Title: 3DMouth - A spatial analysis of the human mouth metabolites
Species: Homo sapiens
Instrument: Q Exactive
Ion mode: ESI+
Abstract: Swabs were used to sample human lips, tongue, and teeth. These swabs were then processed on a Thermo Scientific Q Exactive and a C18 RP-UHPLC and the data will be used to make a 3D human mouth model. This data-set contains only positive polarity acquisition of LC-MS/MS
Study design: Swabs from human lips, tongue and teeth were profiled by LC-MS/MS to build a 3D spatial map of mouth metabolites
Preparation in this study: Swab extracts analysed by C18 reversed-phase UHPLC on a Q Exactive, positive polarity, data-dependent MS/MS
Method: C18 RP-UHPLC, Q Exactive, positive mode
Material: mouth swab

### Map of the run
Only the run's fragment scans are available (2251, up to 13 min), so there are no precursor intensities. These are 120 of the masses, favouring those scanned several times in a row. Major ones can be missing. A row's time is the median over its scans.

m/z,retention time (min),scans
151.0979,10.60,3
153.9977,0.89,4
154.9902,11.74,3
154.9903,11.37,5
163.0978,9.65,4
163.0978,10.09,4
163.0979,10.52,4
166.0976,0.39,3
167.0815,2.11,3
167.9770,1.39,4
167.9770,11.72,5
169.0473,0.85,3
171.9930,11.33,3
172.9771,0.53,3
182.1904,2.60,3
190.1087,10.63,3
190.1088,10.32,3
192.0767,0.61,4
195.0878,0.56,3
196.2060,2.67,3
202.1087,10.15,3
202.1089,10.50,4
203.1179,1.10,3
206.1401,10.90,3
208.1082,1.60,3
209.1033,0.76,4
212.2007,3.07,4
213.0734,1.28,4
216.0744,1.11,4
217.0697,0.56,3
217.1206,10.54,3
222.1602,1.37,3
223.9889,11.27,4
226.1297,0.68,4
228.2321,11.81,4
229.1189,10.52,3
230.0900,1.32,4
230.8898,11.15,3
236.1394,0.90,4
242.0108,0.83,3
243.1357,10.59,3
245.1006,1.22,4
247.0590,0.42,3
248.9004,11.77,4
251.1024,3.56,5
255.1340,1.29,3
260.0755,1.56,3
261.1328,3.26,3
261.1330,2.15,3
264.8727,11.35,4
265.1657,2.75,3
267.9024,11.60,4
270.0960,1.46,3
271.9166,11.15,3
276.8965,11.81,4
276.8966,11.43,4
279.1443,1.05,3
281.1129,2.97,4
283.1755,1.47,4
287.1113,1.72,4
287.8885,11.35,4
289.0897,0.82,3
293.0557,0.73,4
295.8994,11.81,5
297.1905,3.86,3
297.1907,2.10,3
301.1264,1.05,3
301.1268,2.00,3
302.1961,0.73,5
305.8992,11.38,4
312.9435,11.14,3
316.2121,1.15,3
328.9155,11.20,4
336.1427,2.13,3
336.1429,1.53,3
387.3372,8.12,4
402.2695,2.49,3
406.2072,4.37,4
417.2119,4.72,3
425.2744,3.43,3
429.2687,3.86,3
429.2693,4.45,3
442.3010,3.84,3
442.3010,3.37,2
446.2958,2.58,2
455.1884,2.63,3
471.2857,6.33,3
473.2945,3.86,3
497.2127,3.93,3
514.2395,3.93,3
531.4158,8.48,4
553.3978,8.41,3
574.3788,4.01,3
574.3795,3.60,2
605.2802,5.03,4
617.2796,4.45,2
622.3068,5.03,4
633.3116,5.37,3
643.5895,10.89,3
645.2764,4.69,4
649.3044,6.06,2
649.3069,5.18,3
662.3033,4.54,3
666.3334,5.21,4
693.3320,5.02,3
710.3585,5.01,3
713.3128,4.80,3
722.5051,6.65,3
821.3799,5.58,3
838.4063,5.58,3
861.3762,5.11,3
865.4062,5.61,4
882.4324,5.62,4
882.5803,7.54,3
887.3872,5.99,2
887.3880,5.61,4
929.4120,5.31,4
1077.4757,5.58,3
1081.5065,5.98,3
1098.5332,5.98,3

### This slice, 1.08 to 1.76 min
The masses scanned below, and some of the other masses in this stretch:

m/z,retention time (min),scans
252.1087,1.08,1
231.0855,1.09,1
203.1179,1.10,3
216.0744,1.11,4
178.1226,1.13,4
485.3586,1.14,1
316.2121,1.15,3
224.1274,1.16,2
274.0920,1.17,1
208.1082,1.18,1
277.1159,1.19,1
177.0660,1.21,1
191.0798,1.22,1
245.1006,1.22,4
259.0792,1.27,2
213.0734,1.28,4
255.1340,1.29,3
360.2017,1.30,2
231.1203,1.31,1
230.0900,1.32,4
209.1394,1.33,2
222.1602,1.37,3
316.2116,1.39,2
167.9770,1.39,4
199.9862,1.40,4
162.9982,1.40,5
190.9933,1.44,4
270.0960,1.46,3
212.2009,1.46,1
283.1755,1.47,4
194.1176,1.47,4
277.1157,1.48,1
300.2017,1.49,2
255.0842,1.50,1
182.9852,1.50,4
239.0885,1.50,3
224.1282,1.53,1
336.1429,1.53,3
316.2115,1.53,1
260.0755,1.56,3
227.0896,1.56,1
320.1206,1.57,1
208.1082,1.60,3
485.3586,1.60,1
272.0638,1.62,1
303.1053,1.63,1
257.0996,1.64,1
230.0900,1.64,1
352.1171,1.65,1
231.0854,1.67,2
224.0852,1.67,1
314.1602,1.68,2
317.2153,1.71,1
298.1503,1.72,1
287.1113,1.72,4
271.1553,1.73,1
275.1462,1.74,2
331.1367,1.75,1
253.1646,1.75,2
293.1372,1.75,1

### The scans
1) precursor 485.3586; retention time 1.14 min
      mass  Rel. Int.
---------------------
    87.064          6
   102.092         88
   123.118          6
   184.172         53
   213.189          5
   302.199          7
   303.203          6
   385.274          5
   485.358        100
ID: Tentatively CC1(C)CC(OC(=O)CCC(=O)OC2CC(C)(C)N(CCO)C(C)(C)C2)CC(C)(C)N1CCO (C26H48N2O6, [M+H]+). This scan alone may not settle the call. (p = 0.67).
Peak assignments:
485.358 C26H49N2O6+ (precursor)
385.274 C25H37O3+
123.118 C9H15+
102.092 C5H12NO+
Structure candidates for C26H48N2O6 [M+H]+, most likely first:
67% CC1(C)CC(OC(=O)CCC(=O)OC2CC(C)(C)N(CCO)C(C)(C)C2)CC(C)(C)N1CCO
4% CCON1C(C)(C)CC(OC(=O)CCC(=O)OC2CC(C)(C)N(OCC)C(C)(C)C2)CC1(C)C
29% not listed

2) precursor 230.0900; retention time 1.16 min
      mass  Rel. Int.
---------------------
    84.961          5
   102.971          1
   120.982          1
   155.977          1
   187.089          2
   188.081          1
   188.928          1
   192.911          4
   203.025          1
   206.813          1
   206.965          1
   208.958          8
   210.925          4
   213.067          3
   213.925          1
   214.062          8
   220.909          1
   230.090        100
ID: Ion formula probably C10H13N3NaO2+. Another ion of the same compound would help confirm this.

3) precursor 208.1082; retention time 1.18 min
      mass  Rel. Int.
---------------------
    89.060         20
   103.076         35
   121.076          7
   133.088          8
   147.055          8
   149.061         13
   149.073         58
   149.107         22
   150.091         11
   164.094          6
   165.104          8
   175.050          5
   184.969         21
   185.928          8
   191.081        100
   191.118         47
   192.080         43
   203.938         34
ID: Ion formula probably C10H14N3O2+. Much of the strong signal is not assigned to this ion.

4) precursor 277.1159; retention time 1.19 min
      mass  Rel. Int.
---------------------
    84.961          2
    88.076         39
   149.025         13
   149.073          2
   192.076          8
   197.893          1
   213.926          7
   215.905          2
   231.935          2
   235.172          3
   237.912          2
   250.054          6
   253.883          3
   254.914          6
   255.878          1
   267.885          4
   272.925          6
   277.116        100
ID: Tentatively Cc1ccc(NC(=O)OCCOCCO)cc1N or a related isomer (C12H18N2O4, [M+Na]+). (p = 0.50). Likely class: Benzene and substituted derivatives. Another ion of the same compound would help confirm this.
Peak assignments:
277.116 C12H18N2NaO4+ (precursor)
88.076 C4H10NO+

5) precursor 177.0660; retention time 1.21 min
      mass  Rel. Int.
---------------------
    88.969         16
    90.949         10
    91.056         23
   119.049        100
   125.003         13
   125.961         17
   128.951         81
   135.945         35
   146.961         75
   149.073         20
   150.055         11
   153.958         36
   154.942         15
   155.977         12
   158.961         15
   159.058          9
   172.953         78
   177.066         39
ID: Ion formula probably C9H9N2O2+. The call may need more than this one scan. Much of the strong signal is not assigned to this ion.

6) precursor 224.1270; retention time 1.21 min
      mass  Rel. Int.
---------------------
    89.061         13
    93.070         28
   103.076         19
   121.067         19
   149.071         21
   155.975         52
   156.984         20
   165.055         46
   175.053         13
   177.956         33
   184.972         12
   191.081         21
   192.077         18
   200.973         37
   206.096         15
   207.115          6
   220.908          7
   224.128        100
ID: Ion formula probably C12H18NO3+. This scan alone may not settle the call.

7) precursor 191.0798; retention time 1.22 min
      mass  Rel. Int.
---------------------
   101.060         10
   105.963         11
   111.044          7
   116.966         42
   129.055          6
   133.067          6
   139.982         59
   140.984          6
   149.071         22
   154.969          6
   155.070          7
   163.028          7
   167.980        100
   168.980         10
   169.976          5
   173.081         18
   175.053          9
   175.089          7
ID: By mass alone: 129.055 C6H9O3+, 111.044 C6H7O2+, 101.060 C5H9O2+.

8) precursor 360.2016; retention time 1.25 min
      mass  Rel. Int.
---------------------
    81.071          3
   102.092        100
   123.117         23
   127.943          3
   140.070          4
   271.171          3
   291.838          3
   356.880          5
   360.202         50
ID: Likely formula C17H29NO7 ([M+H]+, ion C17H30NO7+). (p = 0.90).
Peak assignments:
360.202 C17H30NO7+ (precursor)
140.070 C7H10NO2+
123.117 C9H15+
102.092 C5H12NO+
Structure candidates for C17H29NO7 [M+H]+, most likely first:
13% CC1(C)CC(OC(=O)CC(CC(=O)O)C(=O)O)CC(C)(C)N1CCO (in silico)
87% not listed

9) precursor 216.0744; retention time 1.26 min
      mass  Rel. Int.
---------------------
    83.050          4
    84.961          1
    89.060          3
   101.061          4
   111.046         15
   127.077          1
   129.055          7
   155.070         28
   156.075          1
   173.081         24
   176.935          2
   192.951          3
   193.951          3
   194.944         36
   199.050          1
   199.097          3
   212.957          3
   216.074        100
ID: Ion formula C9H11N3NaO2+; adduct and structure open. Another ion of the same compound would help confirm this.

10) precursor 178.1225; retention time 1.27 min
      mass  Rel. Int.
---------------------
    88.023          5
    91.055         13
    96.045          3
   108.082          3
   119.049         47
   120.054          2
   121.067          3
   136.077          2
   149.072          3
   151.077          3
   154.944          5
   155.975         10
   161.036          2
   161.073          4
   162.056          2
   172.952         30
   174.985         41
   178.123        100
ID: Ion formula C11H16NO+; adduct and structure open.

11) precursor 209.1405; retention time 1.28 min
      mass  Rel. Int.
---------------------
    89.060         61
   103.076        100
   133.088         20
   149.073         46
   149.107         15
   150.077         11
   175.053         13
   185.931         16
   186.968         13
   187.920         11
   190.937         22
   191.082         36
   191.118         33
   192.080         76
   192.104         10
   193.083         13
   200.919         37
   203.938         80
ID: By mass alone: 149.107 C9H13N2+, 103.076 C5H11O2+, 89.060 C4H9O2+.

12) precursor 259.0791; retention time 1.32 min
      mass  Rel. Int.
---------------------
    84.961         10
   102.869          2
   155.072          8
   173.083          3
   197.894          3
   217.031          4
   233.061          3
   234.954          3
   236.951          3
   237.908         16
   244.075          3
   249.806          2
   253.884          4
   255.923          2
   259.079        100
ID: Ion formula probably C9H16NaO7+. Another ion of the same compound would help confirm this.

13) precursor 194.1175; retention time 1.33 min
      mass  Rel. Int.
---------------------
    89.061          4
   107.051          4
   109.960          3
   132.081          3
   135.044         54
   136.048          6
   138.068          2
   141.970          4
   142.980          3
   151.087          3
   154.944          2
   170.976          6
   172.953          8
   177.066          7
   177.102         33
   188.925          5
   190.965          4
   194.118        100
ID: Ion formula C11H16NO2+; adduct and structure open.

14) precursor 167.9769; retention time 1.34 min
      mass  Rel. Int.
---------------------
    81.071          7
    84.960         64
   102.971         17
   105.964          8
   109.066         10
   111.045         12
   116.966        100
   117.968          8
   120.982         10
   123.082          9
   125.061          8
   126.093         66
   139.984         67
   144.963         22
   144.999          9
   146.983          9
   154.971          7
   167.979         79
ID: Likely inorganic or metal-containing ion. (p = 0.80)

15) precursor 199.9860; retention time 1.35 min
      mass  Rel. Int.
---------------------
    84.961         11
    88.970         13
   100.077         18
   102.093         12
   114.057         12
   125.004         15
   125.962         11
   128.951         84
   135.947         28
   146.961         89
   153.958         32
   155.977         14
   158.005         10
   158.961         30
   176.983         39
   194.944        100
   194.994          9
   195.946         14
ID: Likely inorganic or metal-containing ion. (p = 0.80)

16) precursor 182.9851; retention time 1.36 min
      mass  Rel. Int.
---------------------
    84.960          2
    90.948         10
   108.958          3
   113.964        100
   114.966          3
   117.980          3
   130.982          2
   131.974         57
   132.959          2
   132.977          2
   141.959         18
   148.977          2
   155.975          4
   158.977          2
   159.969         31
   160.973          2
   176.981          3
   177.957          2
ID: Likely inorganic or metal-containing ion. (p = 0.80)

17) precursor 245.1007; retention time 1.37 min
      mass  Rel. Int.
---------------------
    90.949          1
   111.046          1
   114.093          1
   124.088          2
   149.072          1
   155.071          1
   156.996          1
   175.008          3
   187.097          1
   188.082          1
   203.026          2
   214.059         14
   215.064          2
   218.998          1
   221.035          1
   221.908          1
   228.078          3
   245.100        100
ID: Ion formula probably C10H14N4NaO2+. (p = 0.55).
Peak assignments:
245.100 C10H14N4NaO2+ (precursor)
214.059 C9H9N3NaO2+ (loss of CH5N)
188.082 C10H10N3O+
149.072 C8H9N2O+ (loss of C2H5N2NaO)
114.093 C6H12NO+

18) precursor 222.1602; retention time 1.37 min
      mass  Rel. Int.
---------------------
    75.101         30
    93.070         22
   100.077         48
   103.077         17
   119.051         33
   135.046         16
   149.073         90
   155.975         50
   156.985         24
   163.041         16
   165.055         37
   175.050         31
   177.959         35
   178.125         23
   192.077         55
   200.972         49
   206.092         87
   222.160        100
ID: Ion formula C12H20N3O+; adduct and structure open. This scan alone may not settle the call. Much of the strong signal is not assigned to this ion.

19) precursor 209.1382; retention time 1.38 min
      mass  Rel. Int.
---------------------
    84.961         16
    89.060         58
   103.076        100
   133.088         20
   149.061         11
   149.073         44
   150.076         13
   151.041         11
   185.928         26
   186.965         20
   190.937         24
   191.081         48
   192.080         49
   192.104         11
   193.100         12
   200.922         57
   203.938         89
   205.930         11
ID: Tentatively COCCOCCOCCOCCO or a related isomer (C9H20O5, [M+H]+). Much of the strong signal is not assigned to this ion.

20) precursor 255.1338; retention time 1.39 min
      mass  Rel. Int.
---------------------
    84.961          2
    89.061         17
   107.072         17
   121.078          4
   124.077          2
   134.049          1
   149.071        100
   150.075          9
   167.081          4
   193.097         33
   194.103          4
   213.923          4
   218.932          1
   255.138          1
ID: Ion formula probably C12H19N2O4+. The call may need more than this one scan. (p = 0.72).
Peak assignments:
255.138 C12H19N2O4+ (precursor)
193.097 C10H13N2O2+ (loss of C2H6O2)
167.081 C8H11N2O2+ (loss of C4H8O2)
149.071 C8H9N2O+
Structure candidates for C12H18N2O4 [M+H]+, most likely first:
11% Cc1ccc(NC(=O)OCCOCCO)cc1N
8% Cc1ccc(N)cc1NC(=O)OCCOCCO
81% not listed

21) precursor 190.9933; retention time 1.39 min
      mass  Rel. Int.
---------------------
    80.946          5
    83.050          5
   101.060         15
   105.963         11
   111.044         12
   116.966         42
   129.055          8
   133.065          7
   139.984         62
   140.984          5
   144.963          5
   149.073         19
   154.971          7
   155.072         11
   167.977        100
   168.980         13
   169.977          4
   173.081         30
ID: Likely inorganic or metal-containing ion. (p = 0.80)

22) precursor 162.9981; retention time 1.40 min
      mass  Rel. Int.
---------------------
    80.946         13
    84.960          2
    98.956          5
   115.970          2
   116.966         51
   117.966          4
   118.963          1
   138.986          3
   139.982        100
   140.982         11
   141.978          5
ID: Likely inorganic or metal-containing ion. (p = 0.80)

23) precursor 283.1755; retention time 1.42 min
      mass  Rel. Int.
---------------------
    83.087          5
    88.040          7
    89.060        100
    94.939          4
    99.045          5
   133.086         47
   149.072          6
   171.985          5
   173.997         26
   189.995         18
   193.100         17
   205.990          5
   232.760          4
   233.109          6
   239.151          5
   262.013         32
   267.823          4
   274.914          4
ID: Tentatively Hexaethylene glycol, OCCOCCOCCOCCOCCOCCO (C12H26O7, [M+H]+). (p = 0.67). Likely class: Organooxygen compounds.
Peak assignments:
99.045 C5H7O2+
89.060 C4H9O2+
Structure candidates for C12H26O7 [M+H]+, most likely first:
67% Hexaethylene glycol, OCCOCCOCCOCCOCCOCCO
33% not listed

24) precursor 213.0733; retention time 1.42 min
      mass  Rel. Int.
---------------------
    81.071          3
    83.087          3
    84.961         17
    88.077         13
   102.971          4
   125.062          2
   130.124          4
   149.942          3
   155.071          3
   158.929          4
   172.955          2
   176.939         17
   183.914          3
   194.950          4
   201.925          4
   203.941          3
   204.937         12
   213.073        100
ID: Ion formula probably C8H14NaO5+. This scan alone may not settle the call.

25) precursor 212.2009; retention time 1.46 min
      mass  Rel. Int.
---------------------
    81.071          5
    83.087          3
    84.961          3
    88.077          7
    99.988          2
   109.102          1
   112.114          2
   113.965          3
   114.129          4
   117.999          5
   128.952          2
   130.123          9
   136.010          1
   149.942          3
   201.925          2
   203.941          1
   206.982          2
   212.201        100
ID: Ion formula C13H26NO+; adduct and structure open. This scan alone may not settle the call.

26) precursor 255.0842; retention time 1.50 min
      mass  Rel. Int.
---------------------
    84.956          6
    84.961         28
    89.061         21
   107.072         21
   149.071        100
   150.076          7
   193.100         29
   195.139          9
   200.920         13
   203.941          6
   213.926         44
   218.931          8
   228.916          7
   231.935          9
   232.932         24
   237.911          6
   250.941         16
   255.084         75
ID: Ion formula probably C10H16NaO6+. Another ion of the same compound would help confirm this. Much of the strong signal is not assigned to this ion.

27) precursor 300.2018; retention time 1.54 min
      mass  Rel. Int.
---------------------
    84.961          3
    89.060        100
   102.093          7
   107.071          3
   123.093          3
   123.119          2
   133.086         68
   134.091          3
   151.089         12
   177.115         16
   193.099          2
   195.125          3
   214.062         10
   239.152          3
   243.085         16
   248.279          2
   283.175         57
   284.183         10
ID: Elutes with scan 23, and the two masses fit one molecule, C12H26O7, as [M+H]+ there and [M+NH4]+ here. Likely Hexaethylene glycol, OCCOCCOCCOCCOCCOCCO (C12H26O7, [M+NH4]+). This scan alone may not settle the call. (p = 0.74).
Peak assignments:
283.175 C12H27O7+ (loss of NH3)
89.060 C4H9O2+ from *CCOCCO
Structure candidates for C12H26O7 [M+NH4]+, most likely first:
74% Hexaethylene glycol, OCCOCCOCCOCCOCCOCCO
26% not listed

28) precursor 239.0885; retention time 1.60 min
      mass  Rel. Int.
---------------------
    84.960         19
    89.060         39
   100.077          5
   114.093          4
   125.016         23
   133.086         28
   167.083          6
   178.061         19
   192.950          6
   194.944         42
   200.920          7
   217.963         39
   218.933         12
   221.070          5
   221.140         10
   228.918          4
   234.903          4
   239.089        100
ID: Ion formula probably C10H16NaO5+. Another ion of the same compound would help confirm this.

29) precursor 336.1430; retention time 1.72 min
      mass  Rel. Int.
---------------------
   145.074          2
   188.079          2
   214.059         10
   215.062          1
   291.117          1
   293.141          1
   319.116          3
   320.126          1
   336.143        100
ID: Likely formula C16H19N5O2 ([M+Na]+, ion C16H19N5NaO2+). (p = 0.87).
Peak assignments:
336.143 C16H19N5NaO2+ (precursor)
214.059 C9H9N3NaO2+
188.079 C8H11N3NaO+
145.074 C7H10N2Na+

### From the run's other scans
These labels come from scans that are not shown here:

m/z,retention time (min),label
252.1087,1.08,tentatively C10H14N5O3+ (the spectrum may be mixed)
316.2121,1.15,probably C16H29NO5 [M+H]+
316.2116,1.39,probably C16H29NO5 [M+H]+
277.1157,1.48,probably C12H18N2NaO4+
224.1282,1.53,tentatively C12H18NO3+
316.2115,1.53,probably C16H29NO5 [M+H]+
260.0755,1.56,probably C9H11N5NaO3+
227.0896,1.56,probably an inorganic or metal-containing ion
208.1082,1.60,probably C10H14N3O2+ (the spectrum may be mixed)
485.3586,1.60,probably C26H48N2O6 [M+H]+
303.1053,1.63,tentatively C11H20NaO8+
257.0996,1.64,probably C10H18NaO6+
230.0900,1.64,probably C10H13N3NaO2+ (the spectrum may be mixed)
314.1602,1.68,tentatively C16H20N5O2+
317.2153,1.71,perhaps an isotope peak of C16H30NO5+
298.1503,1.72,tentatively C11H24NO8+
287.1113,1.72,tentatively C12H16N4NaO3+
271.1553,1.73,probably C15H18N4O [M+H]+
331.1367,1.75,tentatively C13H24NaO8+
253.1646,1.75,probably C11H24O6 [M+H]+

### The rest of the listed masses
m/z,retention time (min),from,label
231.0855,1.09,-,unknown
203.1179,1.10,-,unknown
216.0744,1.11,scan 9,probably C9H11N3NaO2+
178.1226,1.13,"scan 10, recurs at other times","probably C11H16NO+ (perhaps background, or a peak's tail)"
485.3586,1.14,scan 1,"tentatively CC1(C)CC(OC(=O)CCC(=O)OC2CC(C)(C)N(CCO)C(C)(C)C2)CC(C)(C)N1CCO, C26H48N2O6 [M+H]+, usually a lab contaminant"
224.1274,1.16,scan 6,tentatively C12H18NO3+
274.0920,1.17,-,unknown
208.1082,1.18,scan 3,tentatively C10H14N3O2+ (the spectrum may be mixed)
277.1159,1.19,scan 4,"tentatively Cc1ccc(NC(=O)OCCOCCO)cc1N or an isomer, C12H18N2O4 [M+Na]+"
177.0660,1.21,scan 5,tentatively C9H9N2O2+ (the spectrum may be mixed)
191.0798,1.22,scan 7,unknown
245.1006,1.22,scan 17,tentatively C10H14N4NaO2+
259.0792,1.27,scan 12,tentatively C9H16NaO7+
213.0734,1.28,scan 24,tentatively C8H14NaO5+
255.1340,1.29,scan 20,tentatively C12H19N2O4+
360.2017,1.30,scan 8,probably C17H29NO7 [M+H]+
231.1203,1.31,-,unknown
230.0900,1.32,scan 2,tentatively C10H13N3NaO2+
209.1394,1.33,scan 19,"tentatively COCCOCCOCCOCCO or an isomer, C9H20O5 [M+H]+ (the spectrum may be mixed), usually a lab contaminant"
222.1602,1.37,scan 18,probably C12H20N3O+ (the spectrum may be mixed)
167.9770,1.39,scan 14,probably an inorganic or metal-containing ion
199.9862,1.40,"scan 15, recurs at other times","probably an inorganic or metal-containing ion (perhaps background, or a peak's tail)"
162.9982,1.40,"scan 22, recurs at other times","probably an inorganic or metal-containing ion (perhaps background, or a peak's tail)"
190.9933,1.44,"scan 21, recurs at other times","probably an inorganic or metal-containing ion (perhaps background, or a peak's tail)"
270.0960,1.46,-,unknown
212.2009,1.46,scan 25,probably C13H26NO+
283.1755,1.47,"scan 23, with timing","probably [M+H]+ of the molecule that gives 300.2017 (likely Hexaethylene glycol), usually a lab contaminant"
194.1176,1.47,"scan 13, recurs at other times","probably C11H16NO2+ (perhaps background, or a peak's tail)"
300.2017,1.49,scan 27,"likely Hexaethylene glycol, C12H26O7 [M+NH4]+, usually a lab contaminant"
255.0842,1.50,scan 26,tentatively C10H16NaO6+ (the spectrum may be mixed)
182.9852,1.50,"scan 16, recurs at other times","probably an inorganic or metal-containing ion (perhaps background, or a peak's tail)"
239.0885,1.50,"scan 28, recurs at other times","tentatively C10H16NaO5+ (perhaps background, or a peak's tail)"
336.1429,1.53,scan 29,probably C16H19N5O2 [M+Na]+
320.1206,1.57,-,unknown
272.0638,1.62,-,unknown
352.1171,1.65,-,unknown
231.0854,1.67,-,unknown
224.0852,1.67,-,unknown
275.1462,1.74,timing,probably [M+Na]+ of the molecule that gives 253.1646 (C11H24O6)
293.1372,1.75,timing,probably [M+Na]+ of the molecule that gives 271.1553 (C15H18N4O)

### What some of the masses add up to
- At 1.49 min, 2 masses probably come from one molecule, likely Hexaethylene glycol (C12H26O7), usually a lab contaminant: 300.2017 [M+NH4]+ and 283.1755 [M+H]+.
- At 1.73 min, 2 masses probably come from one molecule, C15H18N4O: 271.1553 [M+H]+ and 293.1372 [M+Na]+.
- At 1.75 min, 2 masses probably come from one molecule, C11H24O6: 253.1646 [M+H]+ and 275.1462 [M+Na]+.